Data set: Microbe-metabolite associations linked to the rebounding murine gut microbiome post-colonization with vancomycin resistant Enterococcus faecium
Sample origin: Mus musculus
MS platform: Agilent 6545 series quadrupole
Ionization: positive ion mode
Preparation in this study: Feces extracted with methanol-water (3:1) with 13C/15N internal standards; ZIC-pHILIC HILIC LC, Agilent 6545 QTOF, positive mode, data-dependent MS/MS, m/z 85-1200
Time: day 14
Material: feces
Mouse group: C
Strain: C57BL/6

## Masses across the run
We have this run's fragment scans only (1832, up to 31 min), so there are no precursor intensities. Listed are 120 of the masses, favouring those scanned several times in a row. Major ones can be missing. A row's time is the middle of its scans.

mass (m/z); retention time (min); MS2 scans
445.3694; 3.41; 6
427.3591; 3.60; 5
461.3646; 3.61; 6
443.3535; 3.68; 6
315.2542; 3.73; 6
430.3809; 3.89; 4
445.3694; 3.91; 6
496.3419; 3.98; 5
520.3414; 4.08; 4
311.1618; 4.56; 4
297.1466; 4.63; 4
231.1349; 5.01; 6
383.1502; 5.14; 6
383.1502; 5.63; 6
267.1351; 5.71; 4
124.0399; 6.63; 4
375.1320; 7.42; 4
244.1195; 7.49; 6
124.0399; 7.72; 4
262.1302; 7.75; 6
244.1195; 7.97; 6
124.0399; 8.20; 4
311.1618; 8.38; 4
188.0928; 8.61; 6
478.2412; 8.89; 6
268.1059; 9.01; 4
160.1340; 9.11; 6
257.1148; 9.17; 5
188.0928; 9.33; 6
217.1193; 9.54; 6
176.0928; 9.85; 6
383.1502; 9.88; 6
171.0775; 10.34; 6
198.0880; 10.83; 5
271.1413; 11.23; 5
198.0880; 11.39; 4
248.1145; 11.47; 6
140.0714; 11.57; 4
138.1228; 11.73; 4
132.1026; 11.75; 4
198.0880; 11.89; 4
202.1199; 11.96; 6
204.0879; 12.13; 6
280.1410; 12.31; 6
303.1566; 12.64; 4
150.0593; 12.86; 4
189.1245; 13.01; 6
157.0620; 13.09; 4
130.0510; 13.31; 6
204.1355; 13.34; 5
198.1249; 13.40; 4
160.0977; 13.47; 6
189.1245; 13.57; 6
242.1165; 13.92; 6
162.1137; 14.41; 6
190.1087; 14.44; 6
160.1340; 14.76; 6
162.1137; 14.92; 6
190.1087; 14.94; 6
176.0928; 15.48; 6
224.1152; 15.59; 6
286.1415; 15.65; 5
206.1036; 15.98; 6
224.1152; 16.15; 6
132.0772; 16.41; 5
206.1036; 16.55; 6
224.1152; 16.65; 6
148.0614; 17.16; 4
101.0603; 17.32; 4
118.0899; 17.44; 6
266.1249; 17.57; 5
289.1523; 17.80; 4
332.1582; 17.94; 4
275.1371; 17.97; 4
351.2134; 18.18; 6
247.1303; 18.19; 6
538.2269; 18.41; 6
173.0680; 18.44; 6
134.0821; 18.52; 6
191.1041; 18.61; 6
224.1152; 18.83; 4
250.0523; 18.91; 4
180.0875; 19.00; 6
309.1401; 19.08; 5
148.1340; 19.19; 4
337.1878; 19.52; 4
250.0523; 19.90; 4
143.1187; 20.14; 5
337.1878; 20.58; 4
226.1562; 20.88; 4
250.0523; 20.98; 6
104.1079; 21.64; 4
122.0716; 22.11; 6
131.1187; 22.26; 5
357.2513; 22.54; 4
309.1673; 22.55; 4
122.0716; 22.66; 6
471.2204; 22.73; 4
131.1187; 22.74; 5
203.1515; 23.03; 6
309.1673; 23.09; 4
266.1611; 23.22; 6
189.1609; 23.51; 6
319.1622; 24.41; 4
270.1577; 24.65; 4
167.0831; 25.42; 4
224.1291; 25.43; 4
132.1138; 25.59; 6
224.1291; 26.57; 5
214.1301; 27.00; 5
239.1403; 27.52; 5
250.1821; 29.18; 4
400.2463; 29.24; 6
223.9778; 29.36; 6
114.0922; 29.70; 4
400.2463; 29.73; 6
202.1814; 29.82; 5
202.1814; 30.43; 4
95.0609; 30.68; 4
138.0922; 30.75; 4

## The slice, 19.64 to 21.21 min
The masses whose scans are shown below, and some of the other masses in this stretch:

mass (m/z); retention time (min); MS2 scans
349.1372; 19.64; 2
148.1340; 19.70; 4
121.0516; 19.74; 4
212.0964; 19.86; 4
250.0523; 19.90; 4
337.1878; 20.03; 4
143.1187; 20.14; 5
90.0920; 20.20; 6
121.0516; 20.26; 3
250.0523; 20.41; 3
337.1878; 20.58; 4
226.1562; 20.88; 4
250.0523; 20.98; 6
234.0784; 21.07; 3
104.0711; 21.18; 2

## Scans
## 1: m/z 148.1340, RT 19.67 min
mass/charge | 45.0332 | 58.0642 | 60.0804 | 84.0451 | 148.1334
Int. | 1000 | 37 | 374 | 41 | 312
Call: Tentatively 2-(2-hydroxyethoxy)ethyl-trimethylazanium, C[N+](C)(C)CCOCCO (C7H18NO2, [M]+).
Peak formulas, by exact mass:
148.1334: precursor
60.0804: C3H10N+ (C4H8O2 lost)
45.0332: C2H5O+
Structure candidates for C7H18NO2 [M]+, most likely first:
2-(2-hydroxyethoxy)ethyl-trimethylazanium, C[N+](C)(C)CCOCCO 0.67
not listed 0.33

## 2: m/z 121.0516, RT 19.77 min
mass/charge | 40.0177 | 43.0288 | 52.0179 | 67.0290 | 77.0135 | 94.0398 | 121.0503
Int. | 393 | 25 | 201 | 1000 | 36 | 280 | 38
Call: [M+H]+ of Purine (C5H4N4); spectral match. c1ncc2nc[nH]c2n1.
Peak formulas, by exact mass:
121.0503: precursor
94.0398: C4H4N3+ (HCN lost)
67.0290: C3H3N2+ (C2H2N2 lost)
52.0179: C3H2N+ (C2H3N3 lost)
40.0177: C2H2N+ (C3H3N3 lost)

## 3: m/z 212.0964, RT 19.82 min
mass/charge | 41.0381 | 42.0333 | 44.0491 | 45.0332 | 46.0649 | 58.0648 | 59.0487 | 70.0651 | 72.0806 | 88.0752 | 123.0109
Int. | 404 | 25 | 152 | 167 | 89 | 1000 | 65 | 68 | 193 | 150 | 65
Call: Composition C7H18NO4S+; not identified further.
Peak formulas, by exact mass:
123.0109: C3H7O3S+ (C4H11NO lost)
88.0752: C4H10NO+
72.0806: C4H10N+
70.0651: C4H8N+
59.0487: C3H7O+
58.0648: C3H8N+
46.0649: C2H8N+
45.0332: C2H5O+
44.0491: C2H6N+
41.0381: C3H5+

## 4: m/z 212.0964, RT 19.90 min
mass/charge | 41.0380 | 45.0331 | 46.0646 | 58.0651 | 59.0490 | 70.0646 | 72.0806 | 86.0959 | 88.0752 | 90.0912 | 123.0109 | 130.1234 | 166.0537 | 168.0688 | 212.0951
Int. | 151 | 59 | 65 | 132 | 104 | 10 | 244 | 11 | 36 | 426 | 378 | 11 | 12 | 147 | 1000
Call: Composition C7H18NO4S+; not identified further.
Peak formulas, by exact mass:
212.0951: precursor
168.0688: C5H14NO3S+ (C2H4O lost)
123.0109: C3H7O3S+ (C4H11NO lost)
90.0912: C4H12NO+
88.0752: C4H10NO+
72.0806: C4H10N+
59.0490: C3H7O+
58.0651: C3H8N+
46.0646: C2H8N+
45.0331: C2H5O+
41.0380: C3H5+

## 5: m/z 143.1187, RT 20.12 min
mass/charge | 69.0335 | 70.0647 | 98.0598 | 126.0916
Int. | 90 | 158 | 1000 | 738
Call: Composition C7H15N2O+; not identified further.
Peak formulas, by exact mass:
126.0916: C7H12NO+ (NH3 lost)
98.0598: C5H8NO+ (C2H7N lost)
70.0647: C4H8N+ (C3H7NO lost)
69.0335: C4H5O+ (C3H10N2 lost)

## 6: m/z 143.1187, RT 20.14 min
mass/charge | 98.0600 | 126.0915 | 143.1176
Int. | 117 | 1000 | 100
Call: C7H15N2O+; most likely C7H14N2O as [M+H]+. No structure assigned.
Peak formulas, by exact mass:
143.1176: precursor
126.0915: C7H12NO+ (NH3 lost)
98.0600: C5H8NO+ (C2H7N lost)

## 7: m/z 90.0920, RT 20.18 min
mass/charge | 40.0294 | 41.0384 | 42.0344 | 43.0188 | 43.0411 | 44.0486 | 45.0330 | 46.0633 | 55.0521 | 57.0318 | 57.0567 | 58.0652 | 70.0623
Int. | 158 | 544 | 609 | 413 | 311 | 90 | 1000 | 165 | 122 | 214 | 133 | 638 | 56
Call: C4H12NO+; most likely C4H11NO as [M+H]+. No structure assigned.
Peak formulas, by exact mass:
58.0652: C3H8N+ (CH4O lost)
45.0330: C2H5O+ (C2H7N lost)
44.0486: C2H6N+ (C2H6O lost)
42.0344: C2H4N+
41.0384: C3H5+
Structure candidates for C4H11NO [M+H]+, most likely first:
Dimethylethanolamine, CN(C)CCO 0.34
not listed 0.66

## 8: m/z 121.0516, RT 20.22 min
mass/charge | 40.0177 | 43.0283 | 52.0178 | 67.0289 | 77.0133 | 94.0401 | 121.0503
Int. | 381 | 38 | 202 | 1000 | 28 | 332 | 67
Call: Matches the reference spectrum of Purine. Formula C5H4N4, ion [M+H]+, structure c1ncc2nc[nH]c2n1. No standard was run, so an isomer is possible.
Peak formulas, by exact mass:
121.0503: precursor
94.0401: C4H4N3+ (HCN lost)
67.0289: C3H3N2+ (C2H2N2 lost)
52.0178: C3H2N+ (C2H3N3 lost)
40.0177: C2H2N+ (C3H3N3 lost)

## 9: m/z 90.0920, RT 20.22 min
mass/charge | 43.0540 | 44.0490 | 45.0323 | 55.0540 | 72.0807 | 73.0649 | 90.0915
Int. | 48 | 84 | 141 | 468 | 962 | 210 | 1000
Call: C4H12NO+; most likely C4H11NO as [M+H]+. No structure assigned.
Peak formulas, by exact mass:
90.0915: precursor
73.0649: C4H9O+ (NH3 lost)
72.0807: C4H10N+ (H2O lost)
55.0540: C4H7+ (H2O + NH3 lost)
44.0490: C2H6N+ (C2H6O lost)
43.0540: C3H7+ (CH5NO lost)
Structure candidates for C4H11NO [M+H]+, most likely first:
Dimethylethanolamine, CN(C)CCO 0.40
4-Amino-1-butanol, NCCCCO 0.09
3-aminobutan-2-ol, CC(N)C(C)O 0.04
not listed 0.47

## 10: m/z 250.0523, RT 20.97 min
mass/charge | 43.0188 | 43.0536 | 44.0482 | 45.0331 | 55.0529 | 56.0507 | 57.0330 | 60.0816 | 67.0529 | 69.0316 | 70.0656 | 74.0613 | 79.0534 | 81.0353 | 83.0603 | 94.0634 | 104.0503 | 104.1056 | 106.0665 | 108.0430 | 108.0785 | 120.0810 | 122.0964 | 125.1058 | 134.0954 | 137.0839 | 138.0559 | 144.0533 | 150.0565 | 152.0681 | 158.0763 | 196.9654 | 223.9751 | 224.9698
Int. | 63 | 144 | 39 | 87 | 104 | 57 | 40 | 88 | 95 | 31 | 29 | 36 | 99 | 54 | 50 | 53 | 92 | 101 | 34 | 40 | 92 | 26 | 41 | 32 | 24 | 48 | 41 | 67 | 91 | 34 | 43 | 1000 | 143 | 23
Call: Reads as inorganic or metal-containing ion. A better scan would help confirm this.

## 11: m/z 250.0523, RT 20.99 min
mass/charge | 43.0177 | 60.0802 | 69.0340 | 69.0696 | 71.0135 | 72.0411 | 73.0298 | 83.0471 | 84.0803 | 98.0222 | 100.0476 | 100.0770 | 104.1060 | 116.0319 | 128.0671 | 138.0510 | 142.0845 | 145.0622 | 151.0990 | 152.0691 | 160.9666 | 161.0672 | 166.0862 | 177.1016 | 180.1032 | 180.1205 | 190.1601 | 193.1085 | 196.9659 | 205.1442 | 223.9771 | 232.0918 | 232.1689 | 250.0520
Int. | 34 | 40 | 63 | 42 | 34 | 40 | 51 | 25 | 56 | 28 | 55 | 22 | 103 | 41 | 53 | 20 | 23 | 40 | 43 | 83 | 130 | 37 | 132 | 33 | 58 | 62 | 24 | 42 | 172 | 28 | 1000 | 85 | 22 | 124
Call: Reads as inorganic or metal-containing ion. A better scan would help confirm this.

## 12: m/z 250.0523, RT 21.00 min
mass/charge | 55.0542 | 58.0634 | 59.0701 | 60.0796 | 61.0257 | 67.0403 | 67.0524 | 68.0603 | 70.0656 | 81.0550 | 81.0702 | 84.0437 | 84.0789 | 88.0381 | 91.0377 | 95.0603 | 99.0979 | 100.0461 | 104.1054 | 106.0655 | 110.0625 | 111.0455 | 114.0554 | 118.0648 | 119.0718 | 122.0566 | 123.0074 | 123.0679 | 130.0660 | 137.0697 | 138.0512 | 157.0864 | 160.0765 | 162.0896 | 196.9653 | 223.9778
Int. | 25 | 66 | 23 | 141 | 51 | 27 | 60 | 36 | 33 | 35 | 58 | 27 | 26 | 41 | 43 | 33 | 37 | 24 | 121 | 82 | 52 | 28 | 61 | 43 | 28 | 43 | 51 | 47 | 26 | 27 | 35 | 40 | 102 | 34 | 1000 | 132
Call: Reads as inorganic or metal-containing ion. A better scan would help confirm this.

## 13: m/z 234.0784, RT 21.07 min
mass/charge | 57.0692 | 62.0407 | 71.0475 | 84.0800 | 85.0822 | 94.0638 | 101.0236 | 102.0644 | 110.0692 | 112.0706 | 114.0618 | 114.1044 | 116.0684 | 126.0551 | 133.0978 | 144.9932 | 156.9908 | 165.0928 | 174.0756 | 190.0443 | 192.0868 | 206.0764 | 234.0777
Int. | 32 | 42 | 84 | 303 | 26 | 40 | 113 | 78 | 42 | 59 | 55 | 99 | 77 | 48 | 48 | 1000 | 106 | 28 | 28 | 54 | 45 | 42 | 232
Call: C7H17NNaO4S+; most likely C7H17NO4S as [M+Na]+. No structure assigned. A better scan would help confirm this.
Peak formulas, by exact mass:
234.0777: precursor
144.9932: C3H6NaO3S+ (C4H11NO lost)
126.0551: C6H8NO2+
101.0236: C4H5O3+
84.0800: C5H10N+
Structure candidates for C7H17NO4S [M+Na]+, most likely first:
C[N+](C)(CCO)CCCS(=O)(=O)[O-] 0.37
not listed 0.63

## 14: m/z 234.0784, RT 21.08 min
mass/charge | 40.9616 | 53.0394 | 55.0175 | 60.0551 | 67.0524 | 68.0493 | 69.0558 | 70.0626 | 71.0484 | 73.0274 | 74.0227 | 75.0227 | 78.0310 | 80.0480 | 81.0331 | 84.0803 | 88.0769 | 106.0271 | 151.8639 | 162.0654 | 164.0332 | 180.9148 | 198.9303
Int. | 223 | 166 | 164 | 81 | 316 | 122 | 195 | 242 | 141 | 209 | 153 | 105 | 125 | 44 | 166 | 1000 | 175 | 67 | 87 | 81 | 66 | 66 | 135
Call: C7H17NNaO4S+; most likely C7H17NO4S as [M+Na]+. No structure assigned. A better scan would help confirm this.
Peak formulas, by exact mass:
84.0803: C5H10N+
81.0331: C5H5O+
74.0227: C2H4NO2+
73.0274: C3H5O2+
71.0484: C4H7O+
68.0493: C4H6N+
55.0175: C3H3O+
53.0394: C4H5+
Structure candidates for C7H17NO4S [M+Na]+, most likely first:
C[N+](C)(CCO)CCCS(=O)(=O)[O-] 0.43
not listed 0.57

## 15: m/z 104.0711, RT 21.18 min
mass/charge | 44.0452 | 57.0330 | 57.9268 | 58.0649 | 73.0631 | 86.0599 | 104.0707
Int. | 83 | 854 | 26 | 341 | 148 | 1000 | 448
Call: Tentatively 3-aminoisobutanoic acid, CC(CN)C(=O)O or a related isomer (C4H9NO2, [M+H]+).
Peak formulas, by exact mass:
104.0707: precursor
86.0599: C4H8NO+ (H2O lost)
58.0649: C3H8N+ (CH2O2 lost)
57.0330: C3H5O+ (CH5NO lost)
Structure candidates for C4H9NO2 [M+H]+, most likely first:
3-aminoisobutanoic acid, CC(CN)C(=O)O 0.39
not listed 0.61

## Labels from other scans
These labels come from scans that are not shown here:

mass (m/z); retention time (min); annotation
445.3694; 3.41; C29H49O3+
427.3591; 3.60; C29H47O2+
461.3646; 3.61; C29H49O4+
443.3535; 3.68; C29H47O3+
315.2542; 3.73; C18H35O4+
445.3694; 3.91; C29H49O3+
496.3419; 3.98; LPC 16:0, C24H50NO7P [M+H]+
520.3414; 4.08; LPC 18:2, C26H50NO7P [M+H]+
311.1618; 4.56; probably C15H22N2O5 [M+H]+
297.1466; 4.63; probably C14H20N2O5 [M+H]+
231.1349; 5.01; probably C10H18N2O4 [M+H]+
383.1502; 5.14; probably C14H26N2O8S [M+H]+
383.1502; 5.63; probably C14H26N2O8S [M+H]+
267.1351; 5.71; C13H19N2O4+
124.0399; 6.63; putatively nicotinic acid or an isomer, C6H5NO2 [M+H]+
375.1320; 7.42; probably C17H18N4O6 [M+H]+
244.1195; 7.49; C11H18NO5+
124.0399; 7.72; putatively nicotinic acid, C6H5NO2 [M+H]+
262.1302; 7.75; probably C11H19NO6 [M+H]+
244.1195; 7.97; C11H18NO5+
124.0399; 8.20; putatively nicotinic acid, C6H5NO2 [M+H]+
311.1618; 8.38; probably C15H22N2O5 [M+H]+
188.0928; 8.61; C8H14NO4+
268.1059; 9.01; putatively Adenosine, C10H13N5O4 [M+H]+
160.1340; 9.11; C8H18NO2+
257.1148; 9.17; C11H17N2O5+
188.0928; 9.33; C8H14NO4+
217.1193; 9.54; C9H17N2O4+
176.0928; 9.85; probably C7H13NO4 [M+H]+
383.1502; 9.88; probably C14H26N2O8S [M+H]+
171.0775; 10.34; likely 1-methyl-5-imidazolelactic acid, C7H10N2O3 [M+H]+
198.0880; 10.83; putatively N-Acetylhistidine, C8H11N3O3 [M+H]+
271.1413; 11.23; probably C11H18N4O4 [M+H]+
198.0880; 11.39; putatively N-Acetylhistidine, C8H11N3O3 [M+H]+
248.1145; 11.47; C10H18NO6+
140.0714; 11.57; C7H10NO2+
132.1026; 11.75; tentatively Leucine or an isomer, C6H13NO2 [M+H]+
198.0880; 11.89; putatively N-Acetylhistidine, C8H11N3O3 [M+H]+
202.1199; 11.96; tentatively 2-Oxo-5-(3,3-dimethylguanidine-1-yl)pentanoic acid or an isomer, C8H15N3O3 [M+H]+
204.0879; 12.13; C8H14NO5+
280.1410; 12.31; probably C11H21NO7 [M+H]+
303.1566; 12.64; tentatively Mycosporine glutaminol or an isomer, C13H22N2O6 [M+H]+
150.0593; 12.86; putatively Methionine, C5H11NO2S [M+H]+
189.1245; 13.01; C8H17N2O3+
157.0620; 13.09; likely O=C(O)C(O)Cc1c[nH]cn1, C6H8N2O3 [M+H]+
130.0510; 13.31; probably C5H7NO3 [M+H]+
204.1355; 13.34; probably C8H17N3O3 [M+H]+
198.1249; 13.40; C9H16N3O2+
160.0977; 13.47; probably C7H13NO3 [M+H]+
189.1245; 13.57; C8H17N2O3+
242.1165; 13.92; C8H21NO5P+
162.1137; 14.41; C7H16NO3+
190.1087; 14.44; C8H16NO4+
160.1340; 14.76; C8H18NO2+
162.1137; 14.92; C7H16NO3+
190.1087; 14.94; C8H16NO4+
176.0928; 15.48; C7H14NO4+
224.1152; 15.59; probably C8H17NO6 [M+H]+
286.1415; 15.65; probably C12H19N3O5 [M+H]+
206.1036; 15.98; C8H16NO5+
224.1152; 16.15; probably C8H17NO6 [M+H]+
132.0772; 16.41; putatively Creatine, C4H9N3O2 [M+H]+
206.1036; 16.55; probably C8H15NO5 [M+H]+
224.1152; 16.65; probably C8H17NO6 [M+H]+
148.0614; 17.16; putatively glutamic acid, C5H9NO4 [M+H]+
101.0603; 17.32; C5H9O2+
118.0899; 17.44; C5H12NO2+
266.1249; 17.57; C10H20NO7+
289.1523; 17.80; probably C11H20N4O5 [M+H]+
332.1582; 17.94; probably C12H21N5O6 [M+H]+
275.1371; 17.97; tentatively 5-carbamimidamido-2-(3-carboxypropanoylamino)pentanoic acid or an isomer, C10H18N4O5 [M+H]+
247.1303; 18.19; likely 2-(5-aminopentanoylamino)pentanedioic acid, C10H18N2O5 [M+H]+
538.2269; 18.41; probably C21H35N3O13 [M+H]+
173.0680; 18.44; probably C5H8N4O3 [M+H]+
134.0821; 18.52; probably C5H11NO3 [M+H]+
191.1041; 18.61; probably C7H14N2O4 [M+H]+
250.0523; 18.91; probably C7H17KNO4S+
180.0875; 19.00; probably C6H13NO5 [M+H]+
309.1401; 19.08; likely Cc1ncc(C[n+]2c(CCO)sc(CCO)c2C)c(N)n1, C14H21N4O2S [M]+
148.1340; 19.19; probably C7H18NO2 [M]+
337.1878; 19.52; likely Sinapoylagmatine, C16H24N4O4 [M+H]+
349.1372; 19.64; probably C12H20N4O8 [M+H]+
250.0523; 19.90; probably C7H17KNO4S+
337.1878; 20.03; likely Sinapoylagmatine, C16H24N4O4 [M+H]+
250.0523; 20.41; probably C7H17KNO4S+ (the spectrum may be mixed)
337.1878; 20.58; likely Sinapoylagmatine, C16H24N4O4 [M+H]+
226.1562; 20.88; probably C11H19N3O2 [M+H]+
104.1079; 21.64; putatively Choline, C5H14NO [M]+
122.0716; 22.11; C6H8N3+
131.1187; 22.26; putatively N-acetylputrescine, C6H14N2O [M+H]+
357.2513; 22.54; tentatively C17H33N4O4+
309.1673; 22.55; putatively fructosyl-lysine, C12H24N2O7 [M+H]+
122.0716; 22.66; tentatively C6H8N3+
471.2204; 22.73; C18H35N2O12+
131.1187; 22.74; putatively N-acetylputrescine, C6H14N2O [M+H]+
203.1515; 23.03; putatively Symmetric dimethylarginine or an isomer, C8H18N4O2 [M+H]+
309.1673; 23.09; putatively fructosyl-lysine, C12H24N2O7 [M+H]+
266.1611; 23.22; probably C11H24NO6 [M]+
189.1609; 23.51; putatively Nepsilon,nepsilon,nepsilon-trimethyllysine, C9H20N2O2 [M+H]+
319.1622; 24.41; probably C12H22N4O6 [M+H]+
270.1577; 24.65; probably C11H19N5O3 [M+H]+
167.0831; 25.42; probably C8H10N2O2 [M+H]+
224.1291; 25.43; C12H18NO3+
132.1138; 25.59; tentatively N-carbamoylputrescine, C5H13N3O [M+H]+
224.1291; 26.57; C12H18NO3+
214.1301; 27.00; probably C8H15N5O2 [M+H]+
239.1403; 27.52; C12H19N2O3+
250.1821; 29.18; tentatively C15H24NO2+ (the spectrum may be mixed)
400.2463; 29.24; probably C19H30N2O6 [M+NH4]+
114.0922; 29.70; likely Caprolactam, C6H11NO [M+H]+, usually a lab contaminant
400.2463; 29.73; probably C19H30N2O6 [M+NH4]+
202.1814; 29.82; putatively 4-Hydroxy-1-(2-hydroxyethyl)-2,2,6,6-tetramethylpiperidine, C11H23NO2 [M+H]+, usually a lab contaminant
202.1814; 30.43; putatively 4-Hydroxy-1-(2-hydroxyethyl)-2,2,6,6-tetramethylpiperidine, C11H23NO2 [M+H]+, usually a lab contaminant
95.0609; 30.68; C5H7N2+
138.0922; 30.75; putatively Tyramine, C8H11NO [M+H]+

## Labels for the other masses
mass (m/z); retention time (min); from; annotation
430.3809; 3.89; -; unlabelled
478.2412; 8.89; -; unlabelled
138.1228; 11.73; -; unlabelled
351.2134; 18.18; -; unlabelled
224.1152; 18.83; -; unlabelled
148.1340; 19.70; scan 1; tentatively 2-(2-hydroxyethoxy)ethyl-trimethylazanium, C7H18NO2 [M]+
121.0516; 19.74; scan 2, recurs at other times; putatively Purine, C5H4N4 [M+H]+ (perhaps background, or a peak's tail)
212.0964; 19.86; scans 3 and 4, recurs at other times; C7H18NO4S+ (perhaps background, or a peak's tail)
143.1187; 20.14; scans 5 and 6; probably C7H14N2O [M+H]+
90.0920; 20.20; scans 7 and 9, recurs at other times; probably C4H11NO [M+H]+ (perhaps background, or a peak's tail)
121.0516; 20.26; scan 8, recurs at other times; putatively Purine, C5H4N4 [M+H]+ (perhaps background, or a peak's tail)
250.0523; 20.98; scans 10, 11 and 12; probably an inorganic or metal-containing ion
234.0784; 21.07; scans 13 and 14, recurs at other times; probably C7H17NO4S [M+Na]+ (perhaps background, or a peak's tail)
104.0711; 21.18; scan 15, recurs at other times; tentatively 3-aminoisobutanoic acid or an isomer, C4H9NO2 [M+H]+ (perhaps background, or a peak's tail)
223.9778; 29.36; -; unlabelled